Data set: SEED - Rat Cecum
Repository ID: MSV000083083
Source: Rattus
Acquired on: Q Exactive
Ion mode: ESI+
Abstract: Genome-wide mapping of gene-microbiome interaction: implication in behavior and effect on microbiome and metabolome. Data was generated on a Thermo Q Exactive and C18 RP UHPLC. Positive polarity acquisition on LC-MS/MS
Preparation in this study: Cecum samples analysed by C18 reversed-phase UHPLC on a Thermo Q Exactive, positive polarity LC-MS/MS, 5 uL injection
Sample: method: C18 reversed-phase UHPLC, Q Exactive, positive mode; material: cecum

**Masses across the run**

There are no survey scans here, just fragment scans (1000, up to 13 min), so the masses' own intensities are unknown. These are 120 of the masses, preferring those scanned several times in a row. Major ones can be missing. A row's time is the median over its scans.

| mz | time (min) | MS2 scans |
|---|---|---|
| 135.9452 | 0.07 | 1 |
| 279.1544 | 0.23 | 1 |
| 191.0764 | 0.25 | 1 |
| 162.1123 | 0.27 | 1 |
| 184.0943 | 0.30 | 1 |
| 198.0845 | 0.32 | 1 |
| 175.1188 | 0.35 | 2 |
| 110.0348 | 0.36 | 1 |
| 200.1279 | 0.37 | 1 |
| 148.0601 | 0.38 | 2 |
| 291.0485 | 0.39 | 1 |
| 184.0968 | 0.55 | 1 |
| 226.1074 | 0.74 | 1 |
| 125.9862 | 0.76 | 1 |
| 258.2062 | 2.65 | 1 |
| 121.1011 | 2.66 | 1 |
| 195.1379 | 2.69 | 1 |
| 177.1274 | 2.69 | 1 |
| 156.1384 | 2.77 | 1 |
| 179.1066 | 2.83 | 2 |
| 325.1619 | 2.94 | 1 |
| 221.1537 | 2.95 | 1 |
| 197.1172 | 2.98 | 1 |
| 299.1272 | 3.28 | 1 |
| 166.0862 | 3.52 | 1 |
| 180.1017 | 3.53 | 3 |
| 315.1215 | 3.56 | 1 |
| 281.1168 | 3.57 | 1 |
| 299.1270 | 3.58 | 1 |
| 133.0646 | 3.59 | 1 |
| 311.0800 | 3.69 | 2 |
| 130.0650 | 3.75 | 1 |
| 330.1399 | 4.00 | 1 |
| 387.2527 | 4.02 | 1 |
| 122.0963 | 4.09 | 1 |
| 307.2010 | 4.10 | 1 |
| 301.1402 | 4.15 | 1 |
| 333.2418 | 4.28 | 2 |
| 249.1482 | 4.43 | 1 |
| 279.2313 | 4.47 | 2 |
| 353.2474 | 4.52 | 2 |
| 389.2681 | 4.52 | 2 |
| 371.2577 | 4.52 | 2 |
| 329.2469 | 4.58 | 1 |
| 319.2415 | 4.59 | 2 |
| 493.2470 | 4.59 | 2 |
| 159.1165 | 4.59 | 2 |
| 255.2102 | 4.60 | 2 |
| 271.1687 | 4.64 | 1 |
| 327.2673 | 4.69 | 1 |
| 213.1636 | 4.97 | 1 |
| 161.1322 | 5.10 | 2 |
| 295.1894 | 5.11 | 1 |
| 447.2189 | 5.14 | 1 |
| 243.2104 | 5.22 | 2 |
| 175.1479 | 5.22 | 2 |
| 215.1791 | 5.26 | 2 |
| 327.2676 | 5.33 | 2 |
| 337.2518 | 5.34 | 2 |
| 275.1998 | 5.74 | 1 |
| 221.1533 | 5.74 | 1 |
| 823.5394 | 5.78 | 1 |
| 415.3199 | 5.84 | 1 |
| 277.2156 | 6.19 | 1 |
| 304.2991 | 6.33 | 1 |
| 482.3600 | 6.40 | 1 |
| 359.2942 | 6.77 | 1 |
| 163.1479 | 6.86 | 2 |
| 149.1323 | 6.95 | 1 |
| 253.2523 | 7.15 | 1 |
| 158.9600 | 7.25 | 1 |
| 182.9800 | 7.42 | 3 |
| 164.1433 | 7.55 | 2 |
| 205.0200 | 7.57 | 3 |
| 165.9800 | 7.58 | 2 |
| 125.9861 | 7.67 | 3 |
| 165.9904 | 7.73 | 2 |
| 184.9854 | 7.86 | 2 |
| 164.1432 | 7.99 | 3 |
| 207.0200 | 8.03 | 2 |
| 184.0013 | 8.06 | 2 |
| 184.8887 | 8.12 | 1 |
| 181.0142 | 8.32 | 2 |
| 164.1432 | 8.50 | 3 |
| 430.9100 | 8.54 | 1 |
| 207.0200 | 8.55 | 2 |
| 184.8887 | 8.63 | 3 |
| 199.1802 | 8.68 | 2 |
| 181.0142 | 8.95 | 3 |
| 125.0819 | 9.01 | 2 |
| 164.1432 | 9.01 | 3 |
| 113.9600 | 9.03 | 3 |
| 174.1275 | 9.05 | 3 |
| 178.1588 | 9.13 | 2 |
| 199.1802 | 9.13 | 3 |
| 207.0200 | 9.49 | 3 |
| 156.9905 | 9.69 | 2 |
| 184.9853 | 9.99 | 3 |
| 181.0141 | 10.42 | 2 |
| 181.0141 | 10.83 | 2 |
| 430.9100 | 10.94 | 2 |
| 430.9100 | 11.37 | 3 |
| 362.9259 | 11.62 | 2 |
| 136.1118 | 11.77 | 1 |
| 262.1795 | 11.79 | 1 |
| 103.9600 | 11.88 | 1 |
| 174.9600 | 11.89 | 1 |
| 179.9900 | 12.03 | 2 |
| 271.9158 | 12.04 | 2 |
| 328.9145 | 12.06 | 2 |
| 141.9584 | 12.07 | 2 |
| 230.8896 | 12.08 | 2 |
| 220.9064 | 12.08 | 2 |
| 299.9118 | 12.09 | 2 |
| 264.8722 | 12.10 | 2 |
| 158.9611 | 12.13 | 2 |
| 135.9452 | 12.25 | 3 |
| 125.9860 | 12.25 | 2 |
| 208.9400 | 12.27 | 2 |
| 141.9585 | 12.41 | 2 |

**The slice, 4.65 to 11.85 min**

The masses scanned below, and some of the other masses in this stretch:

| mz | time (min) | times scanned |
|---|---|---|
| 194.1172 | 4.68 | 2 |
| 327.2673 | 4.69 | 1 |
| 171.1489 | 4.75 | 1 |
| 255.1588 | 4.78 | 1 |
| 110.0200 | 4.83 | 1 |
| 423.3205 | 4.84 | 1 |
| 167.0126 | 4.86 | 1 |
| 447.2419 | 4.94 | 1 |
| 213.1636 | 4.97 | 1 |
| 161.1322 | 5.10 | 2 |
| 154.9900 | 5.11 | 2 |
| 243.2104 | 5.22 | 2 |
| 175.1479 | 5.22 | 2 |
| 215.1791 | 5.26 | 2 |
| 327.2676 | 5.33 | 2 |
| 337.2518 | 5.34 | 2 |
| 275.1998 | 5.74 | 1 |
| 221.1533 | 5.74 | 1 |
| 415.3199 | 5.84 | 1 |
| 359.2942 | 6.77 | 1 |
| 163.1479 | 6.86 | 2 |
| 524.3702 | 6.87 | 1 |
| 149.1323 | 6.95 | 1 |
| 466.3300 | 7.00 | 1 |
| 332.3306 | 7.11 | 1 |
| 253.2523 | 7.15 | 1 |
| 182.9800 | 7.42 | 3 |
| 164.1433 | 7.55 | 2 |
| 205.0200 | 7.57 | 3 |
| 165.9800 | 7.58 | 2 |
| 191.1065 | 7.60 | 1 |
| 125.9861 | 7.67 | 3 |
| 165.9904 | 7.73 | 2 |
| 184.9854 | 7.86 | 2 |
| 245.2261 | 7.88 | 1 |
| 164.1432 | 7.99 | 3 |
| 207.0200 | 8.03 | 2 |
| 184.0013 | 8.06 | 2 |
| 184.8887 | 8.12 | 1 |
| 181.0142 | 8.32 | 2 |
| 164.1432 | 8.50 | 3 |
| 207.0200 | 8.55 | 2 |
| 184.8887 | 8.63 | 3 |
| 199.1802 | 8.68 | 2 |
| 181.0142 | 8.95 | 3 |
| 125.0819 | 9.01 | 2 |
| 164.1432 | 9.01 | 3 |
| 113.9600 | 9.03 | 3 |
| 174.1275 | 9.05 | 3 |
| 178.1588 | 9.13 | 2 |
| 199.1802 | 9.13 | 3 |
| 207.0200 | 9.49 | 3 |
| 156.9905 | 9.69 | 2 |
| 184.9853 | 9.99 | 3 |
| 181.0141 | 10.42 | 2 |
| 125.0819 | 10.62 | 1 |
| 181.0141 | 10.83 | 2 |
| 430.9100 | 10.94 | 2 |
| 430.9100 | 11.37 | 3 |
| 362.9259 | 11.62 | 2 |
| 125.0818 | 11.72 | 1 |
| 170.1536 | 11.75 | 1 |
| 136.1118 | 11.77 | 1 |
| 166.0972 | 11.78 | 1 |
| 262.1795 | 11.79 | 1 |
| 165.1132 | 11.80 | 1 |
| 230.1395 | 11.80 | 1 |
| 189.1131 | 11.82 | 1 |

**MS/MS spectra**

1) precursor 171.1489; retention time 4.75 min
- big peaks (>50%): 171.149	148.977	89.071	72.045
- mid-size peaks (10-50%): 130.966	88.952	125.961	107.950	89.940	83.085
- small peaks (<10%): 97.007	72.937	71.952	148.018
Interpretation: Ion formula probably C9H19N2O+.

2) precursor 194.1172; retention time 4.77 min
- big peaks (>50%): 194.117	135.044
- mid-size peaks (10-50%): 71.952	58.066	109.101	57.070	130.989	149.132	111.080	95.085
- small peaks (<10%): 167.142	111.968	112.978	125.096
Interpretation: Ion C11H16NO2+, likely [M]+ of C11H16NO2; structure open. (p = 0.81).
Peak assignments: 57.070 C4H9+; 58.066 C3H8N+; 95.085 C7H11+ (loss of C4H5NO2); 109.101 C8H13+ (loss of C3H3NO2); 111.080 C7H11O+ (loss of C4H5NO); 125.096 C8H13O+ (loss of C3H3NO); 135.044 C8H7O2+ (loss of C3H9N); 194.117 precursor
Ranked candidates for C11H16NO2 [M]+: 0.46 (4-carboxyphenyl)methyl-trimethylazanium, C[N+](C)(C)Cc1ccc(C(=O)O)cc1; 0.54 not listed

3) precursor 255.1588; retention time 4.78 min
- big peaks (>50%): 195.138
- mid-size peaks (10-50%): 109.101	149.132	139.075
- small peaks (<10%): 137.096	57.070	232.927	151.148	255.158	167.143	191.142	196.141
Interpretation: Ion C14H23O4+, likely [M+H]+ of C14H22O4; structure open. (p = 0.89).
Peak assignments: 57.070 C4H9+; 109.101 C8H13+; 137.096 C9H13O+; 139.075 C8H11O2+; 149.132 C11H17+; 151.148 C11H19+; 167.143 C11H19O+ (loss of C3H4O3); 191.142 C13H19O+ (loss of CH2O2 + H2O); 195.138 C12H19O2+ (loss of C2H4O2); 255.158 precursor

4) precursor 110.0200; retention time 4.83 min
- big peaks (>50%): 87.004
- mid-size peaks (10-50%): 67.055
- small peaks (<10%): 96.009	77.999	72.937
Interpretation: Likely inorganic or metal-containing ion. A better scan would help confirm this. (p = 0.90)

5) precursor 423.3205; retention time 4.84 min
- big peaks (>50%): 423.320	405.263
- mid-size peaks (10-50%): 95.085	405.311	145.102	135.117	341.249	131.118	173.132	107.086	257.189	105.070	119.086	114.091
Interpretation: Ion formula probably C24H43N2O4+. A better scan would help confirm this. (p = 0.84).
Peak assignments: 95.085 C7H11+; 105.070 C8H9+; 107.086 C8H11+; 114.091 C6H12NO+; 119.086 C9H11+; 131.118 C6H15N2O+; 135.117 C10H15+; 145.102 C11H13+; 173.132 C13H17+; 405.311 C24H41N2O3+ (loss of H2O); 423.320 precursor

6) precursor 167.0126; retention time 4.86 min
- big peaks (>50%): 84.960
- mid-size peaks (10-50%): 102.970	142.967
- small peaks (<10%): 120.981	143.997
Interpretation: Likely inorganic or metal-containing ion. (p = 0.80)

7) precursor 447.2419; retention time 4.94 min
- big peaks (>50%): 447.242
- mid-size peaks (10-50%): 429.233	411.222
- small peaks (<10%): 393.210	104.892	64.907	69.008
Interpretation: Neutral losses: 3 H2O to 393.210. Low-mass fragments fit 69.008 C2HN2O+. No confident formula. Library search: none.

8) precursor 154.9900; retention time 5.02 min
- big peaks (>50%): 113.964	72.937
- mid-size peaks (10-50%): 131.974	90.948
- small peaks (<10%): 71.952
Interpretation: Likely inorganic or metal-containing ion. (p = 0.80)

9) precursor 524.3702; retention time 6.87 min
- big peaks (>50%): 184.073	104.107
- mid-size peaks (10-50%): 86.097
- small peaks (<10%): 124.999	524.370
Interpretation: Lipid: LPC 18:0 (C26H54NO7P, [M+H]+). Branching and the place of the chain on the backbone are not determined.
Peak assignments: 86.097 C5H12N+; 104.107 C5H14NO+; 124.999 C2H6O4P+; 184.073 C5H15NO4P+; 524.370 precursor

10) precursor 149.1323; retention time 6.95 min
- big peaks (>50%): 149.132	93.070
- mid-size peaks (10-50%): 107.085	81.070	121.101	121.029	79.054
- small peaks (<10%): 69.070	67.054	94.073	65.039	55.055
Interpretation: Ion formula C11H17+; adduct and structure open. (p = 1.00).
Peak assignments: 55.055 C4H7+ (loss of C7H10); 65.039 C5H5+ (loss of C6H12); 67.054 C5H7+ (loss of C6H10); 69.070 C5H9+ (loss of C6H8); 79.054 C6H7+ (loss of C5H10); 81.070 C6H9+ (loss of C5H8); 93.070 C7H9+ (loss of C4H8); 107.085 C8H11+ (loss of C3H6); 121.101 C9H13+ (loss of C2H4); 149.132 precursor

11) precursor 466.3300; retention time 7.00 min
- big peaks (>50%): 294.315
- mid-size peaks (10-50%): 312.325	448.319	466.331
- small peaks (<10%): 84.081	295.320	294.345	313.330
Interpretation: Ion C23H49NO6P+, likely [M+H]+ of C23H48NO6P; structure open. (p = 0.95).
Peak assignments: 84.081 C5H10N+; 294.315 C20H40N+; 312.325 C20H42NO+; 448.319 C23H47NO5P+ (loss of H2O); 466.331 precursor

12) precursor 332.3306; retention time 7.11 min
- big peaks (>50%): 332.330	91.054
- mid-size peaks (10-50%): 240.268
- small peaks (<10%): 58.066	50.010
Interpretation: Benzyl-dimethyl-tetradecylammonium, CCCCCCCCCCCCCC[N+](C)(C)Cc1ccccc1 or a close isomer (C23H42N, [M]+). (p = 0.96). Class: Benzene and substituted derivatives.
Peak assignments: 58.066 C3H8N+; 91.054 C7H7+; 240.268 C16H34N+ (loss of C7H8); 332.330 precursor

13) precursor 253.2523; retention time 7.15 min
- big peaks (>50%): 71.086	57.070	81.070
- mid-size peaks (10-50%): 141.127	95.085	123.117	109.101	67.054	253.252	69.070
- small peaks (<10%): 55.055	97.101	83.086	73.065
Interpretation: Ion formula C17H33O+; adduct and structure open. (p = 1.00). Class: Fatty Acyls.
Peak assignments: 55.055 C4H7+; 57.070 C4H9+; 67.054 C5H7+; 69.070 C5H9+; 71.086 C5H11+; 73.065 C4H9O+; 81.070 C6H9+; 83.086 C6H11+; 95.085 C7H11+; 97.101 C7H13+; 109.101 C8H13+; 123.117 C9H15+; 141.127 C9H17O+; 253.252 precursor

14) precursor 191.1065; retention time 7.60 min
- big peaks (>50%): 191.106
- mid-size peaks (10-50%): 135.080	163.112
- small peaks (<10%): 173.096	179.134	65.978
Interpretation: Ion formula C12H15O2+; adduct and structure open. (p = 1.00).
Peak assignments: 135.080 C9H11O+ (loss of C3H4O); 163.112 C11H15O+ (loss of CO); 173.096 C12H13O+ (loss of H2O); 191.106 precursor

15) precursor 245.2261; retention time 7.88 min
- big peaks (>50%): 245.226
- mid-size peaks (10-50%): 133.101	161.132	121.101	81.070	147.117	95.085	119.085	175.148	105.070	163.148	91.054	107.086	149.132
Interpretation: Ion formula C18H29+; adduct and structure open. (p = 1.00).
Peak assignments: 81.070 C6H9+; 91.054 C7H7+; 95.085 C7H11+; 105.070 C8H9+; 107.086 C8H11+; 119.085 C9H11+; 121.101 C9H13+; 133.101 C10H13+; 147.117 C11H15+ (loss of C7H14); 149.132 C11H17+ (loss of C7H12); 161.132 C12H17+ (loss of C6H12); 163.148 C12H19+ (loss of C6H10); 175.148 C13H19+ (loss of C5H10); 245.226 precursor

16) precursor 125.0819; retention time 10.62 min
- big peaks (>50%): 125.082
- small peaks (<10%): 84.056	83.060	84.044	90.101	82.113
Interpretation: Ion formula C5H9N4+; adduct and structure open. (p = 1.00).
Peak assignments: 83.060 C4H7N2+ (loss of CH2N2); 84.056 C3H6N3+ (loss of C2H3N); 125.082 precursor

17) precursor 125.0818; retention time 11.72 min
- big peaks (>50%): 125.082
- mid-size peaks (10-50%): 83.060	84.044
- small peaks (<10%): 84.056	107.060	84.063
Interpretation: Ion formula C5H9N4+; adduct and structure open. (p = 1.00).
Peak assignments: 83.060 C4H7N2+ (loss of CH2N2); 84.056 C3H6N3+ (loss of C2H3N); 125.082 precursor

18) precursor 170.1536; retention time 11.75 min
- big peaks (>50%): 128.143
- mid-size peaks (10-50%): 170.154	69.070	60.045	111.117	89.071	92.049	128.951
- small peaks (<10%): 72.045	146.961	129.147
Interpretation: Ion formula C10H20NO+; adduct and structure open. (p = 1.00).
Peak assignments: 60.045 C2H6NO+; 69.070 C5H9+; 72.045 C3H6NO+ (loss of C7H14); 111.117 C8H15+ (loss of C2H5NO); 128.143 C8H18N+ (loss of C2H2O); 170.154 precursor

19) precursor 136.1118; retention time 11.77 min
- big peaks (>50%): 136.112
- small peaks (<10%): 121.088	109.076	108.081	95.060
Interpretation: Ion formula C9H14N+; adduct and structure open. (p = 0.99).
Peak assignments: 108.081 C7H10N+ (loss of C2H4); 121.088 C8H11N+•; 136.112 precursor

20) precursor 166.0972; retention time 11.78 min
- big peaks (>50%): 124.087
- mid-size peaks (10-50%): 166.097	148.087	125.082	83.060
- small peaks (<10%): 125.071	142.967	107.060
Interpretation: Ion C8H12N3O+, likely [M+H]+ of C8H11N3O; structure open. (p = 0.88).
Peak assignments: 83.060 C4H7N2+ (loss of C4H5NO); 107.060 C6H7N2+ (loss of C2H5NO); 124.087 C6H10N3+ (loss of C2H2O); 125.071 C6H9N2O+ (loss of C2H3N); 148.087 C8H10N3+ (loss of H2O); 166.097 precursor
Ranked candidates for C8H11N3O [M+H]+: 0.09 N-(2,5-dimethylpyrimidin-4-yl)acetamide, CC(=O)Nc1nc(C)ncc1C (in silico); 0.04 CC(=O)Nc1cnc(C)nc1C (in silico); 0.04 CC(=O)Nc1nc(C)cnc1C (in silico); 0.83 not listed

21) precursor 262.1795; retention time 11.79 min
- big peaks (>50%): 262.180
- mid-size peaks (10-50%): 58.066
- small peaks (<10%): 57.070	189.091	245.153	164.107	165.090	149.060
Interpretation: Ion formula C16H24NO2+; adduct and structure open. (p = 1.00).
Peak assignments: 57.070 C4H9+; 58.066 C3H8N+; 149.060 C9H9O2+; 164.107 C10H14NO+ (loss of C6H10O); 165.090 C10H13O2+ (loss of C6H11N); 189.091 C12H13O2+ (loss of C4H11N); 245.153 C16H21O2+ (loss of NH3); 262.180 precursor

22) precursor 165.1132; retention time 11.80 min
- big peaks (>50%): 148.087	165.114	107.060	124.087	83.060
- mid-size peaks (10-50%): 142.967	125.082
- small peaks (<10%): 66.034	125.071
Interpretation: Ion formula C8H13N4+; adduct and structure open. (p = 1.00).
Peak assignments: 66.034 C4H4N+ (loss of C4H9N3); 83.060 C4H7N2+ (loss of C4H6N2); 107.060 C6H7N2+ (loss of C2H6N2); 124.087 C6H10N3+ (loss of C2H3N); 125.082 C5H9N4+ (loss of C3H4); 148.087 C8H10N3+ (loss of NH3); 165.114 precursor

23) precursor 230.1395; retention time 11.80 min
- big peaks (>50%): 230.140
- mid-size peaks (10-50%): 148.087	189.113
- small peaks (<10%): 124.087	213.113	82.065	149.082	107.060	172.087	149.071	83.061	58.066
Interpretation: Ion formula C12H16N5+; adduct and structure open. (p = 1.00). Class: Diazines.
Peak assignments: 58.066 C3H8N+; 82.065 C5H8N+; 83.061 C4H7N2+; 107.060 C6H7N2+; 124.087 C6H10N3+; 148.087 C8H10N3+ (loss of C4H6N2); 149.082 C7H9N4+ (loss of C5H7N); 172.087 C10H10N3+ (loss of C2H6N2); 189.113 C10H13N4+ (loss of C2H3N); 213.113 C12H13N4+ (loss of NH3); 230.140 precursor

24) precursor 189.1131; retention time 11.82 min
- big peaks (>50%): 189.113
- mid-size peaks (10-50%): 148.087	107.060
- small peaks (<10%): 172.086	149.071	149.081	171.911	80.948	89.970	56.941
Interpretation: Ion formula C10H13N4+; adduct and structure open. Possibly formed in the source. (p = 0.99).
Peak assignments: 107.060 C6H7N2+ (loss of C4H6N2); 148.087 C8H10N3+ (loss of C2H3N); 149.081 C7H9N4+ (loss of C3H4); 172.086 C10H10N3+ (loss of NH3); 189.113 precursor

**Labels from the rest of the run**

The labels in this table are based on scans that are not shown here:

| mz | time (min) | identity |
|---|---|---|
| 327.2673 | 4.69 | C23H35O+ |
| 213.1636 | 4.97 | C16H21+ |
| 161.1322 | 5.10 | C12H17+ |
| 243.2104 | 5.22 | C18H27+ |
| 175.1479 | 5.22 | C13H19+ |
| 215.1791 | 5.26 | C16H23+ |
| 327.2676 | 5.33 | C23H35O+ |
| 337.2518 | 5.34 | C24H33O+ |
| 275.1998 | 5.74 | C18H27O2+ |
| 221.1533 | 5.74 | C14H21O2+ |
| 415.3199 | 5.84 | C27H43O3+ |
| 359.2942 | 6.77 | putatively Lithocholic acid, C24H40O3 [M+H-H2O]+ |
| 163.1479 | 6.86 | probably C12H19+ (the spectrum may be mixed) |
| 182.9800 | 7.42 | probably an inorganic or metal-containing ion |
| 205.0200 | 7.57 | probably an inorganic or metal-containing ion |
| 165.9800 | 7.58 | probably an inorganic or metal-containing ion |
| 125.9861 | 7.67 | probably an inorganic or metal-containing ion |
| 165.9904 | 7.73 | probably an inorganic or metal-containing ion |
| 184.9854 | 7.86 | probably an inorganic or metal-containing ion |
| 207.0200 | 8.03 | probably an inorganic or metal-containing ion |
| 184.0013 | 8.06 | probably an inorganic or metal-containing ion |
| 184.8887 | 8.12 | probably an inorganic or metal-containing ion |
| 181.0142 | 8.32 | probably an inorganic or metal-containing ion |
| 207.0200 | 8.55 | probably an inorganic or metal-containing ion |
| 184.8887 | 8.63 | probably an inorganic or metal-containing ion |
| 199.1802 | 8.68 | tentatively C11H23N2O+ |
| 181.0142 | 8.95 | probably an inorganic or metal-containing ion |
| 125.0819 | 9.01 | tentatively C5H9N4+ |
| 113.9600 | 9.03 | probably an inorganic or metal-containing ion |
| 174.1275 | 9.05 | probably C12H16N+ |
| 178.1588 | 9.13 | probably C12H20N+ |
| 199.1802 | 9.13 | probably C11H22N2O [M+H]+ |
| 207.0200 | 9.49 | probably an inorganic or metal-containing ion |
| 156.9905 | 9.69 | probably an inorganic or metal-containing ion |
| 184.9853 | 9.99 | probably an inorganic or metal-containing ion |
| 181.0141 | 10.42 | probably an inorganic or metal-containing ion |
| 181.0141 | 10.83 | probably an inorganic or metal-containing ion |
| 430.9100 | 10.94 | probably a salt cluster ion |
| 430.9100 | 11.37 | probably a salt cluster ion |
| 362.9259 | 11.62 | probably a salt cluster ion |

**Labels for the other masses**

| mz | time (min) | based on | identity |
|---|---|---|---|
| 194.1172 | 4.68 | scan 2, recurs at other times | probably C11H16NO2 [M]+ (perhaps background, or a peak's tail) |
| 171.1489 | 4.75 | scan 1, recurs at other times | tentatively C9H19N2O+ (perhaps background, or a peak's tail) |
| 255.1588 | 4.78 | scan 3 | probably C14H22O4 [M+H]+ |
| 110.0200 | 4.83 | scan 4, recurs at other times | probably an inorganic or metal-containing ion (perhaps background, or a peak's tail) |
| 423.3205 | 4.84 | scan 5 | tentatively C24H43N2O4+ |
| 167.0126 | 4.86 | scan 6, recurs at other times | probably an inorganic or metal-containing ion (perhaps background, or a peak's tail) |
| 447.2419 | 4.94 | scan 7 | not assigned |
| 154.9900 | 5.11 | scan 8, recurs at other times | probably an inorganic or metal-containing ion (perhaps background, or a peak's tail) |
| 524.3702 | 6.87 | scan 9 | LPC 18:0, C26H54NO7P [M+H]+ |
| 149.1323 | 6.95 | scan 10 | C11H17+ |
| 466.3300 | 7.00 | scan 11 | probably C23H48NO6P [M+H]+ |
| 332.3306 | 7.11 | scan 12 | Benzyl-dimethyl-tetradecylammonium or an isomer, C23H42N [M]+, usually a lab contaminant |
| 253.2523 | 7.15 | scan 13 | C17H33O+ |
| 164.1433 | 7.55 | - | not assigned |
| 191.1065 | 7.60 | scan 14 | C12H15O2+ |
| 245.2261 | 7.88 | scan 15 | C18H29+ |
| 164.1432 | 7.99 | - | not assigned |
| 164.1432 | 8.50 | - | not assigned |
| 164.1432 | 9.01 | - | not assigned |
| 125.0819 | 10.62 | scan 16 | C5H9N4+ |
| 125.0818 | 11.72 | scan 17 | C5H9N4+ |
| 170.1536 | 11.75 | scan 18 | C10H20NO+ |
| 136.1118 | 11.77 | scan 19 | C9H14N+ |
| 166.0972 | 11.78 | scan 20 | probably C8H11N3O [M+H]+ |
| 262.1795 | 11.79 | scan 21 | C16H24NO2+ |
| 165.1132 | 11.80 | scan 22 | C8H13N4+ |
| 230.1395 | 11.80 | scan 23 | C12H16N5+ |
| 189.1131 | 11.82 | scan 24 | C10H13N4+ |